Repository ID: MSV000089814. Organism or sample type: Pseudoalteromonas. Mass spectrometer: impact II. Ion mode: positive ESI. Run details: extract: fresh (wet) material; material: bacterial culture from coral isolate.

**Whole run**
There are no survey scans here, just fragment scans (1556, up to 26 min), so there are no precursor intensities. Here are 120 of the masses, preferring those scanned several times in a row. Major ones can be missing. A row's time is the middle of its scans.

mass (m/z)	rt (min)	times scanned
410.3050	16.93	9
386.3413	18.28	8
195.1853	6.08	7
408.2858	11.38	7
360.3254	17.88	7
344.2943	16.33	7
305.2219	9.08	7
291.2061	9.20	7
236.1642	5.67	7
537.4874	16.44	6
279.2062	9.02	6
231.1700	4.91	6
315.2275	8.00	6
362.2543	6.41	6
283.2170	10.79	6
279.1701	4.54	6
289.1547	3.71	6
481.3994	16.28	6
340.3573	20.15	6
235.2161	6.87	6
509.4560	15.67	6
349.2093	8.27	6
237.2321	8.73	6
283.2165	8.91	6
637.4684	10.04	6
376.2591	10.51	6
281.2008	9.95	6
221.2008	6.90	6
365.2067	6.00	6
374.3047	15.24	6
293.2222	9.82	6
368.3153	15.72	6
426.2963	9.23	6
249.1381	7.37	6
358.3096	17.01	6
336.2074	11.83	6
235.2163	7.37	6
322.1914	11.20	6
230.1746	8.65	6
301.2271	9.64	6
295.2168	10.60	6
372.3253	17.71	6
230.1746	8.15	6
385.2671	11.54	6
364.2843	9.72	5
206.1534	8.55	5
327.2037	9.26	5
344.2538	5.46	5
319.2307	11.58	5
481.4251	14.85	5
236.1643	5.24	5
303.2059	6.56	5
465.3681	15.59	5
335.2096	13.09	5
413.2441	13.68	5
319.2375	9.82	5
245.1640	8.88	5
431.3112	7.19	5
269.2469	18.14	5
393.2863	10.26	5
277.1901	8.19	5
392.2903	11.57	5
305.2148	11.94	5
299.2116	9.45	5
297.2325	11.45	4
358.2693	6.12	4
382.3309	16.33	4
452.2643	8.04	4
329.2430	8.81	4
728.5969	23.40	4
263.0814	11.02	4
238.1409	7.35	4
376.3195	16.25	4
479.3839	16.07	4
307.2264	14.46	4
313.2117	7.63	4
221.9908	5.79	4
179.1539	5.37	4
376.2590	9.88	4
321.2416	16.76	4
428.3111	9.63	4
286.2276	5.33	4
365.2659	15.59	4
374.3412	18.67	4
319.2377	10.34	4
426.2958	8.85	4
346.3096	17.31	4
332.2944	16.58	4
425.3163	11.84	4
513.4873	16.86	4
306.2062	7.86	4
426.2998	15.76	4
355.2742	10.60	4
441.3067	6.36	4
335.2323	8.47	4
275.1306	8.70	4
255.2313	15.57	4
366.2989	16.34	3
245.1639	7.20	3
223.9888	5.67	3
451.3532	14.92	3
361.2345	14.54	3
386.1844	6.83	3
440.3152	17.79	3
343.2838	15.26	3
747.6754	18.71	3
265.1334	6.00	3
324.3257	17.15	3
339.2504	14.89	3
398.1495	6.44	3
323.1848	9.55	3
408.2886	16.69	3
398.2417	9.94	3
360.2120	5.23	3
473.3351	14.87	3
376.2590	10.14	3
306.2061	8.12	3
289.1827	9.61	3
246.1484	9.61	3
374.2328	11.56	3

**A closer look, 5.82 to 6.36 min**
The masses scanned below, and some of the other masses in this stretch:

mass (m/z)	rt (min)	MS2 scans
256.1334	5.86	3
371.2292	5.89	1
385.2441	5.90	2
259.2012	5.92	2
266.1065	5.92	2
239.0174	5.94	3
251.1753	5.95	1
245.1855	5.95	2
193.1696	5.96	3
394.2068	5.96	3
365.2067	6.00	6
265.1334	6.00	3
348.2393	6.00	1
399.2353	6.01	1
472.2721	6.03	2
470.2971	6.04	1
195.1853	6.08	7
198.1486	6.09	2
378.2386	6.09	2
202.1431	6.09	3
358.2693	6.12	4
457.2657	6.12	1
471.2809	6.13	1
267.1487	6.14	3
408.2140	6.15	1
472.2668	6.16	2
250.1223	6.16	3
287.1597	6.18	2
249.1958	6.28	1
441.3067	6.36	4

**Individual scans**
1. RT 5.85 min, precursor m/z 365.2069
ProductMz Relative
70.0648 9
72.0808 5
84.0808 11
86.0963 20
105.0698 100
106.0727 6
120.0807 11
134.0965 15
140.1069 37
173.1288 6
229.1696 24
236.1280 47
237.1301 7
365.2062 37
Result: Small ions: 140.1069 C8H14NO+, 134.0965 C9H12N+, 120.0807 C8H10N+, 105.0698 C8H9+, 86.0963 C5H12N+, 84.0808 C5H10N+, 72.0808 C4H10N+, 70.0648 C4H8N+. Ranked ion formulas (unconfirmed): C19H29N2O5+, score 0.49. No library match.

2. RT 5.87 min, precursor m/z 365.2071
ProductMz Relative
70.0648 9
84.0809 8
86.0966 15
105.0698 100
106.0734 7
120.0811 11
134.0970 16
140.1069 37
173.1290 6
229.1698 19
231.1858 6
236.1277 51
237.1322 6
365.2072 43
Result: Small ions: 140.1069 C8H14NO+, 134.0970 C9H12N+, 120.0811 C8H10N+, 105.0698 C8H9+, 86.0966 C5H12N+, 84.0809 C5H10N+, 70.0648 C4H8N+. Ranked ion formulas (unconfirmed): C19H29N2O5+, score 0.40. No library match.

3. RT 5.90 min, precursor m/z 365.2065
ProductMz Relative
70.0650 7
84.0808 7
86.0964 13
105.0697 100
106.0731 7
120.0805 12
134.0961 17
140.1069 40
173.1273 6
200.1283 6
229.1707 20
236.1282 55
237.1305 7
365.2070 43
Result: Small ions: 140.1069 C8H14NO+, 134.0961 C9H12N+, 120.0805 C8H10N+, 105.0697 C8H9+, 86.0964 C5H12N+, 84.0808 C5H10N+, 70.0650 C4H8N+. Ranked ion formulas (unconfirmed): C19H29N2O5+, score 0.46. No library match.

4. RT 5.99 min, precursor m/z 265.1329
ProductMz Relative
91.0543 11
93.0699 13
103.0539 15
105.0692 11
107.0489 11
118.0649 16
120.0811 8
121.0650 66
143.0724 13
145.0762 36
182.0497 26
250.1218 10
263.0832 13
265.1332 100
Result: Ion C17H17N2O+, likely [M+H]+ of C17H16N2O; structure open.
Chance of each structure for C17H16N2O [M+H]+:
Oc1ccc(CCN=Cc2c[nH]c3ccccc23)cc1 (in silico) (0.13)
other (0.87)
Peak assignments:
265.1332 precursor
145.0762 C9H9N2+ loss of C8H8O
143.0724 C10H9N+•
121.0650 C8H9O+ loss of C9H8N2
120.0811 C8H10N+ loss of C9H7NO
118.0649 C8H8N+ loss of C9H9NO
107.0489 C7H7O+ loss of C10H10N2
105.0692 C8H9+ loss of C9H8N2O
103.0539 C8H7+ loss of C9H10N2O
93.0699 C7H9+ loss of C10H8N2O
91.0543 C7H7+ loss of C10H10N2O

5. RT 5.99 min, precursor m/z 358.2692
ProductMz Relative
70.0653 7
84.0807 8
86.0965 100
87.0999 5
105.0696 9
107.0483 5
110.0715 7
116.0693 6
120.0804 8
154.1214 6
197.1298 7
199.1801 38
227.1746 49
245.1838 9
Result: Ion C18H36N3O4+, likely [M+H]+ of C18H35N3O4; structure open.
Chance of each structure for C18H35N3O4 [M+H]+:
Leu-leu-leu, CC(C)CC(N)C(=O)NC(CC(C)C)C(=O)NC(CC(C)C)C(=O)O (0.15)
Ile-Ile-Ile, CCC(C)C(N)C(=O)NC(C(=O)NC(C(=O)O)C(C)CC)C(C)CC (0.04)
other (0.81)
Peak assignments:
227.1746 C12H23N2O2+ loss of C6H13NO2
199.1801 C11H23N2O+ loss of C7H13NO3
120.0804 C8H10N+
110.0715 C5H8N3+
107.0483 C7H7O+
105.0696 C8H9+
86.0965 C5H12N+
84.0807 C5H10N+
70.0653 C4H8N+

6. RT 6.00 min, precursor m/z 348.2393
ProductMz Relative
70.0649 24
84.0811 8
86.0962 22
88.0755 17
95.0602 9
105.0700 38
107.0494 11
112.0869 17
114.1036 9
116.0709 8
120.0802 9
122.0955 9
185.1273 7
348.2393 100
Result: Ranked ion formulas (unconfirmed): C18H30N5O2+, score 0.53. Top candidate: [M+H]+ of C18H29N5O2. Assuming C18H30N5O2+: peaks explained: 185.1273 C9H17N2O2+, 122.0955 C8H12N+, 120.0802 C8H10N+, 116.0709 C5H10NO2+, 112.0869 C5H10N3+, 107.0494 C7H7O+, 105.0700 C8H9+, 95.0602 C5H7N2+, 88.0755 C4H10NO+, 86.0962 C5H12N+, 84.0811 C5H10N+, 70.0649 C4H8N+. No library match.

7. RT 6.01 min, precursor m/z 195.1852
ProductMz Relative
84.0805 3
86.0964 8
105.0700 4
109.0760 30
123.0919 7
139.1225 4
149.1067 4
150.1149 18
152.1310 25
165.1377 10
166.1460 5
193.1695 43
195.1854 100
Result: The ion is C12H23N2+.
Peak assignments:
195.1854 precursor
165.1377 C10H17N2+ loss of C2H6
139.1225 C8H15N2+ loss of C4H8
123.0919 C7H11N2+ loss of C5H12
109.0760 C6H9N2+ loss of C6H14
105.0700 C8H9+
86.0964 C5H12N+ loss of C7H11N
84.0805 C5H10N+ loss of C7H13N

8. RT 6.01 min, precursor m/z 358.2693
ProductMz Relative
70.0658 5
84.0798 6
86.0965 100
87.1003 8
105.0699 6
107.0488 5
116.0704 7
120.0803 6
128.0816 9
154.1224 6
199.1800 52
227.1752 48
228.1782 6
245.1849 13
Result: Ion C18H36N3O4+, likely [M+H]+ of C18H35N3O4; structure open.
Chance of each structure for C18H35N3O4 [M+H]+:
Leu-leu-leu, CC(C)CC(N)C(=O)NC(CC(C)C)C(=O)NC(CC(C)C)C(=O)O (0.15)
Ile-Ile-Ile, CCC(C)C(N)C(=O)NC(C(=O)NC(C(=O)O)C(C)CC)C(C)CC (0.04)
other (0.81)
Peak assignments:
245.1849 C12H25N2O3+ loss of C6H11NO
227.1752 C12H23N2O2+ loss of C6H13NO2
199.1800 C11H23N2O+ loss of C7H13NO3
154.1224 C9H16NO+
128.0816 C5H10N3O+
120.0803 C8H10N+
116.0704 C5H10NO2+
107.0488 C7H7O+
105.0699 C8H9+
86.0965 C5H12N+
84.0798 C5H10N+
70.0658 C4H8N+

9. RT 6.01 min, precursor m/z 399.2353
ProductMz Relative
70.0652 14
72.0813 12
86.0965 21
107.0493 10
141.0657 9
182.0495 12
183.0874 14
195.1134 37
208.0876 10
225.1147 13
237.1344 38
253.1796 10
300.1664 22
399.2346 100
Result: Small ions: 141.0657 C6H9N2O2+, 107.0493 C7H7O+, 86.0965 C5H12N+, 72.0813 C4H10N+, 70.0652 C4H8N+. No formula scored well. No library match.

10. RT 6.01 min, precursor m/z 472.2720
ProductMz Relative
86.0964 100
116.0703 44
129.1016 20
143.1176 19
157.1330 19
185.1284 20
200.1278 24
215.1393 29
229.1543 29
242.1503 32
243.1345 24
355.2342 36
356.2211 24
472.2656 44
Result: Small ions: 143.1176 C7H15N2O+, 116.0703 C5H10NO2+, 86.0964 C5H12N+. No formula scored well. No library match.

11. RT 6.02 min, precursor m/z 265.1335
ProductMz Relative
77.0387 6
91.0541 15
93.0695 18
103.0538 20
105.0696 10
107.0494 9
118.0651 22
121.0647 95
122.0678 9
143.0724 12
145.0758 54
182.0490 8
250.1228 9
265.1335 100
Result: Ion C17H17N2O+, likely [M+H]+ of C17H16N2O; structure open.
Chance of each structure for C17H16N2O [M+H]+:
Oc1ccc(CCN=Cc2c[nH]c3ccccc23)cc1 (in silico) (0.13)
other (0.87)
Peak assignments:
265.1335 precursor
145.0758 C9H9N2+ loss of C8H8O
143.0724 C10H9N+•
121.0647 C8H9O+ loss of C9H8N2
118.0651 C8H8N+ loss of C9H9NO
107.0494 C7H7O+ loss of C10H10N2
105.0696 C8H9+ loss of C9H8N2O
103.0538 C8H7+ loss of C9H10N2O
93.0695 C7H9+ loss of C10H8N2O
91.0541 C7H7+ loss of C10H10N2O
77.0387 C6H5+ loss of C11H12N2O

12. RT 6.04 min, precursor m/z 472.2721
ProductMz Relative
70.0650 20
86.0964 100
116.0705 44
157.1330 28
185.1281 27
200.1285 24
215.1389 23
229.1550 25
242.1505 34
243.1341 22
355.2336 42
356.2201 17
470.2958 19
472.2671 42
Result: Small ions: 116.0705 C5H10NO2+, 86.0964 C5H12N+, 70.0650 C4H8N+. No formula scored well. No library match.

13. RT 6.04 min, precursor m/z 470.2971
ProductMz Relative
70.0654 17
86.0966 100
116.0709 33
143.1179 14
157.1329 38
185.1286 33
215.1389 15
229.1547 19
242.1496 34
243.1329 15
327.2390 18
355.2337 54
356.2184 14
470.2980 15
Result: Ion C22H40N5O6+, likely [M+H]+ of C22H39N5O6; structure open.
Peak assignments:
470.2980 precursor
356.2184 C17H30N3O5+ loss of C5H10N2O
355.2337 C17H31N4O4+ loss of C5H9NO2
327.2390 C16H31N4O3+ loss of C6H9NO3
243.1329 C11H19N2O4+
242.1496 C11H20N3O3+
229.1547 C11H21N2O3+
215.1389 C10H19N2O3+
185.1286 C9H17N2O2+
157.1329 C8H17N2O+
143.1179 C7H15N2O+
116.0709 C5H10NO2+
86.0966 C5H12N+
70.0654 C4H8N+

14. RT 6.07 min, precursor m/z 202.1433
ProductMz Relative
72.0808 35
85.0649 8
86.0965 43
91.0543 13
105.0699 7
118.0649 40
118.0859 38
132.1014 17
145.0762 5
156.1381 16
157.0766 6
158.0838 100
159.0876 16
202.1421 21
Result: Ion C10H20NO3+, likely [M+H]+ of C10H19NO3; structure open. Likely class: Carboxylic acids and derivatives.
Peak assignments:
202.1421 precursor
156.1381 C9H18NO+ loss of CH2O2
132.1014 C6H14NO2+ loss of C4H6O
118.0859 C5H12NO2+ loss of C5H8O
118.0649 C8H8N+
105.0699 C8H9+
91.0543 C7H7+
86.0965 C5H12N+ loss of C5H8O3
85.0649 C5H9O+ loss of C5H11NO2
72.0808 C4H10N+ loss of C6H10O3

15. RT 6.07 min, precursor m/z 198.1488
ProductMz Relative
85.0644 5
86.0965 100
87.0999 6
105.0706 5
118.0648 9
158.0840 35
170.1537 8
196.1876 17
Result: Tentative composition C11H20NO2+.
Peak assignments:
170.1537 C10H20NO+ loss of CO
118.0648 C8H8N+
105.0706 C8H9+
86.0965 C5H12N+ loss of C6H8O2
85.0644 C5H9O+ loss of C6H11NO

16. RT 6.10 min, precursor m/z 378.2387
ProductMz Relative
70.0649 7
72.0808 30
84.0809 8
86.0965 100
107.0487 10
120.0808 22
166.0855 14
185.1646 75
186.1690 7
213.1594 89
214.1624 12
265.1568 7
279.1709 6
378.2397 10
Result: Ion C20H32N3O4+, likely [M+H]+ of C20H31N3O4; structure open. Likely class: Polypeptides.
Chance of each structure for C20H31N3O4 [M+H]+:
Ile-Val-Phe, CCC(C)C(N)C(=O)NC(C(=O)NC(Cc1ccccc1)C(=O)O)C(C)C (0.44)
Leu-Val-Phe, CC(C)CC(N)C(=O)NC(C(=O)NC(Cc1ccccc1)C(=O)O)C(C)C (0.04)
Val-Ile-Phe, CCC(C)C(NC(=O)C(N)C(C)C)C(=O)NC(Cc1ccccc1)C(=O)O (0.03)
other (0.49)
Peak assignments:
378.2397 precursor
279.1709 C15H23N2O3+ loss of C5H9NO
213.1594 C11H21N2O2+ loss of C9H11NO2
185.1646 C10H21N2O+ loss of C10H11NO3
166.0855 C9H12NO2+
120.0808 C8H10N+
107.0487 C7H7O+
86.0965 C5H12N+
84.0809 C5H10N+
72.0808 C4H10N+
70.0649 C4H8N+

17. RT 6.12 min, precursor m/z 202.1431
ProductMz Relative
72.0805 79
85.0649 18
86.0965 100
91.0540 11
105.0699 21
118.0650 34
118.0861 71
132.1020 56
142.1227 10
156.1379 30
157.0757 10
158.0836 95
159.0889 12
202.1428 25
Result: Ion C10H20NO3+, likely [M+H]+ of C10H19NO3; structure open. Likely class: Carboxylic acids and derivatives.
Peak assignments:
202.1428 precursor
156.1379 C9H18NO+ loss of CH2O2
142.1227 C8H16NO+ loss of C2H4O2
132.1020 C6H14NO2+ loss of C4H6O
118.0861 C5H12NO2+ loss of C5H8O
118.0650 C8H8N+
105.0699 C8H9+
91.0540 C7H7+
86.0965 C5H12N+ loss of C5H8O3
85.0649 C5H9O+ loss of C5H11NO2
72.0805 C4H10N+ loss of C6H10O3

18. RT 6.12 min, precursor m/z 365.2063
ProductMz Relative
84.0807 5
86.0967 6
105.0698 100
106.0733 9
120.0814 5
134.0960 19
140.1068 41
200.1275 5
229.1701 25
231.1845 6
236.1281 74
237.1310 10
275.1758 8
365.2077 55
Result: Ranked ion formulas (unconfirmed): C19H29N2O5+, score 0.60. Top candidate: [M+H]+ of C19H28N2O5. Assuming C19H29N2O5+: peaks explained: 275.1758 C16H23N2O2+, 236.1281 C13H18NO3+, 231.1845 C15H23N2+, 229.1701 C15H21N2+, 200.1275 C10H18NO3+, 140.1068 C8H14NO+, 134.0960 C9H12N+, 120.0814 C8H10N+, 105.0698 C8H9+, 86.0967 C5H12N+, 84.0807 C5H10N+. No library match.

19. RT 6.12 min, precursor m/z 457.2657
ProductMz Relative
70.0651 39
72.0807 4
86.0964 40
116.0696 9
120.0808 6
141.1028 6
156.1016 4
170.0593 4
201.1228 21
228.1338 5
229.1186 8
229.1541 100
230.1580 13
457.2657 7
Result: Ion C21H37N4O7+, likely [M+H]+ of C21H36N4O7; structure open. Likely class: Polypeptides.
Peak assignments:
457.2657 precursor
229.1541 C11H21N2O3+
229.1186 C10H17N2O4+
228.1338 C10H18N3O3+
201.1228 C9H17N2O3+
156.1016 C8H14NO2+
141.1028 C7H13N2O+
120.0808 C8H10N+
116.0696 C5H10NO2+
86.0964 C5H12N+
70.0651 C4H8N+

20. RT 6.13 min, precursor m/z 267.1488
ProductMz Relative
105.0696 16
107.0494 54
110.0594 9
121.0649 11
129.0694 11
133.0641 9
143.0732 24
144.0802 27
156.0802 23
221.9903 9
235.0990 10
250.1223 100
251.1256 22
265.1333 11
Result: The ion is C17H19N2O+. Likely class: Indoles and derivatives.
Peak assignments:
250.1223 C17H16NO+ loss of NH3
235.0990 C16H13NO+•
156.0802 C11H10N+ loss of C6H9NO
144.0802 C10H10N+ loss of C7H9NO
143.0732 C10H9N+•
133.0641 C9H9O+ loss of C8H10N2
129.0694 C10H9+ loss of C7H10N2O
121.0649 C8H9O+ loss of C9H10N2
110.0594 C6H8NO+ loss of C11H11N
107.0494 C7H7O+ loss of C10H12N2
105.0696 C8H9+ loss of C9H10N2O

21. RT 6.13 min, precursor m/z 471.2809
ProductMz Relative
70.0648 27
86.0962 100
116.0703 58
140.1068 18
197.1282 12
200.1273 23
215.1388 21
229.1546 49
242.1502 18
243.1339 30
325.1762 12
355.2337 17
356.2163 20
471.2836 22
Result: Ion C22H39N4O7+, likely [M+H]+ of C22H38N4O7; structure open.
Peak assignments:
471.2836 precursor
356.2163 C17H30N3O5+ loss of C5H9NO2
355.2337 C17H31N4O4+ loss of C5H8O3
325.1762 C16H25N2O5+ loss of C6H14N2O2
243.1339 C11H19N2O4+
242.1502 C11H20N3O3+
229.1546 C11H21N2O3+
215.1388 C10H19N2O3+
200.1273 C10H18NO3+
197.1282 C10H17N2O2+
140.1068 C8H14NO+
116.0703 C5H10NO2+
86.0962 C5H12N+
70.0648 C4H8N+

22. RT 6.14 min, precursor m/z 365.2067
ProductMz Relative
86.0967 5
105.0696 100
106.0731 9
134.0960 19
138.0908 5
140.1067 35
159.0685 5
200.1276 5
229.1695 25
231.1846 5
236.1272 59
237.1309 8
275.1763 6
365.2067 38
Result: Ranked ion formulas (unconfirmed): C19H29N2O5+, score 0.59. Top candidate: [M+H]+ of C19H28N2O5. Assuming C19H29N2O5+: fragments: 275.1763 C16H23N2O2+, 236.1272 C13H18NO3+, 231.1846 C15H23N2+, 229.1695 C15H21N2+, 200.1276 C10H18NO3+, 140.1067 C8H14NO+, 138.0908 C8H12NO+, 134.0960 C9H12N+, 105.0696 C8H9+, 86.0967 C5H12N+. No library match.

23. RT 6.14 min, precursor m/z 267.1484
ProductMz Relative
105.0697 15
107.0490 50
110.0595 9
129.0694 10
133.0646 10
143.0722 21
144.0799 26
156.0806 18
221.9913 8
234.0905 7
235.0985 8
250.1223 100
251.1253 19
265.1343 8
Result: The ion is C17H19N2O+. Likely class: Indoles and derivatives.
Peak assignments:
250.1223 C17H16NO+ loss of NH3
156.0806 C11H10N+ loss of C6H9NO
144.0799 C10H10N+ loss of C7H9NO
143.0722 C10H9N+•
133.0646 C9H9O+ loss of C8H10N2
129.0694 C10H9+ loss of C7H10N2O
110.0595 C6H8NO+ loss of C11H11N
107.0490 C7H7O+ loss of C10H12N2
105.0697 C8H9+ loss of C9H10N2O

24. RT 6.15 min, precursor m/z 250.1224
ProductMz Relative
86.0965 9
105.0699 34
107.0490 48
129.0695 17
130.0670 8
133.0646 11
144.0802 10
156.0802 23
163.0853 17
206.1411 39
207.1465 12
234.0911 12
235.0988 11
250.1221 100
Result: The ion is C17H16NO+. This ion alone may not settle the call.
Peak assignments:
250.1221 precursor
235.0988 C16H13NO+•
234.0911 C16H12NO+ loss of CH4
156.0802 C11H10N+ loss of C6H6O
144.0802 C10H10N+ loss of C7H6O
133.0646 C9H9O+ loss of C8H7N
129.0695 C10H9+ loss of C7H7NO
107.0490 C7H7O+ loss of C10H9N
105.0699 C8H9+ loss of C9H7NO

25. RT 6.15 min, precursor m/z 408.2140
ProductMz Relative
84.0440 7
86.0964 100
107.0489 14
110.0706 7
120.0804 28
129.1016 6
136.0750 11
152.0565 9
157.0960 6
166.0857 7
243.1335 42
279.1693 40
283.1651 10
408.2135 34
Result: Ion C20H30N3O6+, likely [M+H]+ of C20H29N3O6; structure open. Likely class: Carboxylic acids and derivatives.
Chance of each structure for C20H29N3O6 [M+H]+:
CC(C)CC(NC(=O)CCC(N)C(=O)O)C(=O)NC(Cc1ccccc1)C(=O)O (in silico) (0.20)
CCC(C)C(NC(=O)CCC(N)C(=O)O)C(=O)NC(Cc1ccccc1)C(=O)O (0.12)
other (0.68)
Peak assignments:
408.2135 precursor
283.1651 C14H23N2O4+ loss of C6H7NO2
279.1693 C15H23N2O3+ loss of C5H7NO3
243.1335 C11H19N2O4+ loss of C9H11NO2
166.0857 C9H12NO2+
157.0960 C7H13N2O2+
136.0750 C8H10NO+
129.1016 C6H13N2O+
120.0804 C8H10N+
110.0706 C5H8N3+
107.0489 C7H7O+
86.0964 C5H12N+
84.0440 C4H6NO+

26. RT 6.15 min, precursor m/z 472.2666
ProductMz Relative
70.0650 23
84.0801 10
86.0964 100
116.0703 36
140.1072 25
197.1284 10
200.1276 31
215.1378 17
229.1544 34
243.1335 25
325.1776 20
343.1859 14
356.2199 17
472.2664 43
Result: Small ions: 140.1072 C8H14NO+, 116.0703 C5H10NO2+, 86.0964 C5H12N+, 84.0801 C5H10N+, 70.0650 C4H8N+. No formula scored well. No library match.

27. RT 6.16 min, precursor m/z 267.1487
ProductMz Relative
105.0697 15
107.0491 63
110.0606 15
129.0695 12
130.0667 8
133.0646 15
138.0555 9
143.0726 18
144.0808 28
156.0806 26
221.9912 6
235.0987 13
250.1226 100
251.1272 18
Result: The ion is C17H19N2O+. Likely class: Indoles and derivatives.
Peak assignments:
250.1226 C17H16NO+ loss of NH3
235.0987 C16H13NO+•
156.0806 C11H10N+ loss of C6H9NO
144.0808 C10H10N+ loss of C7H9NO
143.0726 C10H9N+•
133.0646 C9H9O+ loss of C8H10N2
129.0695 C10H9+ loss of C7H10N2O
110.0606 C6H8NO+ loss of C11H11N
107.0491 C7H7O+ loss of C10H12N2
105.0697 C8H9+ loss of C9H10N2O

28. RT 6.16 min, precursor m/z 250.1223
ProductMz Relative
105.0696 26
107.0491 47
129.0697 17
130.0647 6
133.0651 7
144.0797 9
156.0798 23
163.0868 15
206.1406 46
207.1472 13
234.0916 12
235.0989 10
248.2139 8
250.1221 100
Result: The ion is C17H16NO+. This ion alone may not settle the call.
Peak assignments:
250.1221 precursor
235.0989 C16H13NO+•
234.0916 C16H12NO+ loss of CH4
156.0798 C11H10N+ loss of C6H6O
144.0797 C10H10N+ loss of C7H6O
133.0651 C9H9O+ loss of C8H7N
130.0647 C9H8N+ loss of C8H8O
129.0697 C10H9+ loss of C7H7NO
107.0491 C7H7O+ loss of C10H9N
105.0696 C8H9+ loss of C9H7NO

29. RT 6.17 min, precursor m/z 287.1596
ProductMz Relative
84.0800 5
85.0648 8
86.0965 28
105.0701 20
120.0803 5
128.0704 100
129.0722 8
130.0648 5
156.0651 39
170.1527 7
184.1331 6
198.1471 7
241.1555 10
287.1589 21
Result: Ion C13H23N2O5+, likely [M+H]+ of C13H22N2O5; structure open. Likely class: Carboxylic acids and derivatives.
Peak assignments:
287.1589 precursor
184.1331 C10H18NO2+ loss of C3H5NO3
170.1527 C10H20NO+ loss of C3H3NO4
156.0651 C7H10NO3+ loss of C6H13NO2
130.0648 C9H8N+
128.0704 C6H10NO2+ loss of C7H13NO3
120.0803 C8H10N+ loss of C5H13NO5
105.0701 C8H9+ loss of C5H14N2O5
86.0965 C5H12N+
85.0648 C5H9O+
84.0800 C5H10N+

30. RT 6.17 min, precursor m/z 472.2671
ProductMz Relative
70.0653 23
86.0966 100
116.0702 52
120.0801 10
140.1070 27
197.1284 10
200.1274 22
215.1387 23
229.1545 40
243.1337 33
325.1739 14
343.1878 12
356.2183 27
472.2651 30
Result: Small ions: 140.1070 C8H14NO+, 120.0801 C8H10N+, 116.0702 C5H10NO2+, 86.0966 C5H12N+, 70.0653 C4H8N+. No formula scored well. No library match.

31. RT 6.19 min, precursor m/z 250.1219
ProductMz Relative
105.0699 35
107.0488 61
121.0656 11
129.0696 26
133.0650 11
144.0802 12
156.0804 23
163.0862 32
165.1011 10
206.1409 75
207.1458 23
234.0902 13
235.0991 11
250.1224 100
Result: The ion is C17H16NO+. This ion alone may not settle the call.
Peak assignments:
250.1224 precursor
235.0991 C16H13NO+•
234.0902 C16H12NO+ loss of CH4
156.0804 C11H10N+ loss of C6H6O
144.0802 C10H10N+ loss of C7H6O
133.0650 C9H9O+ loss of C8H7N
129.0696 C10H9+ loss of C7H7NO
121.0656 C8H9O+ loss of C9H7N
107.0488 C7H7O+ loss of C10H9N
105.0699 C8H9+ loss of C9H7NO

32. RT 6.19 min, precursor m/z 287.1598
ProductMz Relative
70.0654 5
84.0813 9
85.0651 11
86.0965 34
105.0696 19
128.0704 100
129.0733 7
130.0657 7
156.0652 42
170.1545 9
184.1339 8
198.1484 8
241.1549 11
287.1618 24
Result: Ion C13H23N2O5+, likely [M+H]+ of C13H22N2O5; structure open. Likely class: Carboxylic acids and derivatives.
Peak assignments:
287.1618 precursor
241.1549 C12H21N2O3+ loss of CH2O2
198.1484 C11H20NO2+ loss of C2H3NO3
184.1339 C10H18NO2+ loss of C3H5NO3
170.1545 C10H20NO+ loss of C3H3NO4
156.0652 C7H10NO3+ loss of C6H13NO2
130.0657 C9H8N+
128.0704 C6H10NO2+ loss of C7H13NO3
105.0696 C8H9+ loss of C5H14N2O5
86.0965 C5H12N+
85.0651 C5H9O+
84.0813 C5H10N+
70.0654 C4H8N+

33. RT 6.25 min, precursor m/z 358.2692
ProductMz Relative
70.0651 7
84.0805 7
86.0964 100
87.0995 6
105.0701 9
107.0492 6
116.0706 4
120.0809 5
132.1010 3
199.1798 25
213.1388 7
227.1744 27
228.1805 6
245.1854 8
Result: Ion C18H36N3O4+, likely [M+H]+ of C18H35N3O4; structure open.
Chance of each structure for C18H35N3O4 [M+H]+:
Leu-leu-leu, CC(C)CC(N)C(=O)NC(CC(C)C)C(=O)NC(CC(C)C)C(=O)O (0.15)
Ile-Ile-Ile, CCC(C)C(N)C(=O)NC(C(=O)NC(C(=O)O)C(C)CC)C(C)CC (0.04)
other (0.81)
Peak assignments:
245.1854 C12H25N2O3+ loss of C6H11NO
227.1744 C12H23N2O2+ loss of C6H13NO2
199.1798 C11H23N2O+ loss of C7H13NO3
120.0809 C8H10N+
116.0706 C5H10NO2+
107.0492 C7H7O+
105.0701 C8H9+
86.0964 C5H12N+
84.0805 C5H10N+
70.0651 C4H8N+

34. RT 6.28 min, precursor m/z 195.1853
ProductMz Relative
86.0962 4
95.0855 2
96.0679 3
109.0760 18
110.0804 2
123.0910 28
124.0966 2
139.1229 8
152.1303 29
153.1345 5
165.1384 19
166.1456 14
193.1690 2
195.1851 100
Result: The ion is C12H23N2+. Likely class: Azoles.
Peak assignments:
195.1851 precursor
165.1384 C10H17N2+ loss of C2H6
139.1229 C8H15N2+ loss of C4H8
123.0910 C7H11N2+ loss of C5H12
109.0760 C6H9N2+ loss of C6H14
95.0855 C7H11+ loss of C5H12N2
86.0962 C5H12N+ loss of C7H11N

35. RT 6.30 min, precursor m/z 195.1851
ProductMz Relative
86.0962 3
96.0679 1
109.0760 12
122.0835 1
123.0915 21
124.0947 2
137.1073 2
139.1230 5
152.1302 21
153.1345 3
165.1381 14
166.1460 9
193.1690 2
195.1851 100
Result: The ion is C12H23N2+. Likely class: Azoles.
Peak assignments:
195.1851 precursor
165.1381 C10H17N2+ loss of C2H6
139.1230 C8H15N2+ loss of C4H8
137.1073 C8H13N2+ loss of C4H10
123.0915 C7H11N2+ loss of C5H12
109.0760 C6H9N2+ loss of C6H14
86.0962 C5H12N+ loss of C7H11N

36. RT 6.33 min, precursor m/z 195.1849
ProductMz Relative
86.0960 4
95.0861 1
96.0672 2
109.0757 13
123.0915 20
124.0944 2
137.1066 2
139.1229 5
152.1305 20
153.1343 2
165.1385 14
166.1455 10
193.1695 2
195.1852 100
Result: The ion is C12H23N2+. Likely class: Azoles.
Peak assignments:
195.1852 precursor
165.1385 C10H17N2+ loss of C2H6
139.1229 C8H15N2+ loss of C4H8
137.1066 C8H13N2+ loss of C4H10
123.0915 C7H11N2+ loss of C5H12
109.0757 C6H9N2+ loss of C6H14
95.0861 C7H11+ loss of C5H12N2
86.0960 C5H12N+ loss of C7H11N

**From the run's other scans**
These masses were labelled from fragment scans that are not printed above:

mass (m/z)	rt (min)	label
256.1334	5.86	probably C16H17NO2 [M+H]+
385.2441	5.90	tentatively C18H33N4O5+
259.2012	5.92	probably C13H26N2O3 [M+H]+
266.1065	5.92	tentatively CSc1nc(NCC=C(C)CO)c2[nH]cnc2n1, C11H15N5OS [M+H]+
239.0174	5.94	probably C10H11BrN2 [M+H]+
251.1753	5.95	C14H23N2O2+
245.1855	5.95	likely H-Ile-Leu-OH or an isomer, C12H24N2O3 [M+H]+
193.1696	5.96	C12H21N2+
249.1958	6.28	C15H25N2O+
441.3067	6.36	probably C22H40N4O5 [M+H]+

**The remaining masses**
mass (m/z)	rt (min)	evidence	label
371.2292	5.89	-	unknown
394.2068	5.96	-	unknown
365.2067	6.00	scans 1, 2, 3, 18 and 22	unknown
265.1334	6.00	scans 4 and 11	probably C17H16N2O [M+H]+
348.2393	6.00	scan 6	unknown
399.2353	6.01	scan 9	unknown
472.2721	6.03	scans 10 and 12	unknown
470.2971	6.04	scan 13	probably C22H39N5O6 [M+H]+
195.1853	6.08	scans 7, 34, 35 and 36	C12H23N2+
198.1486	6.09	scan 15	tentatively C11H20NO2+
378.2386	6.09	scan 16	probably C20H31N3O4 [M+H]+
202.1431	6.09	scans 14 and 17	probably C10H19NO3 [M+H]+
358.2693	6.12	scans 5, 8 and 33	probably C18H35N3O4 [M+H]+
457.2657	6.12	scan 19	probably C21H36N4O7 [M+H]+
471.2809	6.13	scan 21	probably C22H38N4O7 [M+H]+
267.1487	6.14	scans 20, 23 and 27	C17H19N2O+
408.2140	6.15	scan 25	probably C20H29N3O6 [M+H]+
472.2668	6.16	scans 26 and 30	unknown
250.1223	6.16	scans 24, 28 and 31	probably C17H16NO+
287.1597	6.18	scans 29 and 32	probably C13H22N2O5 [M+H]+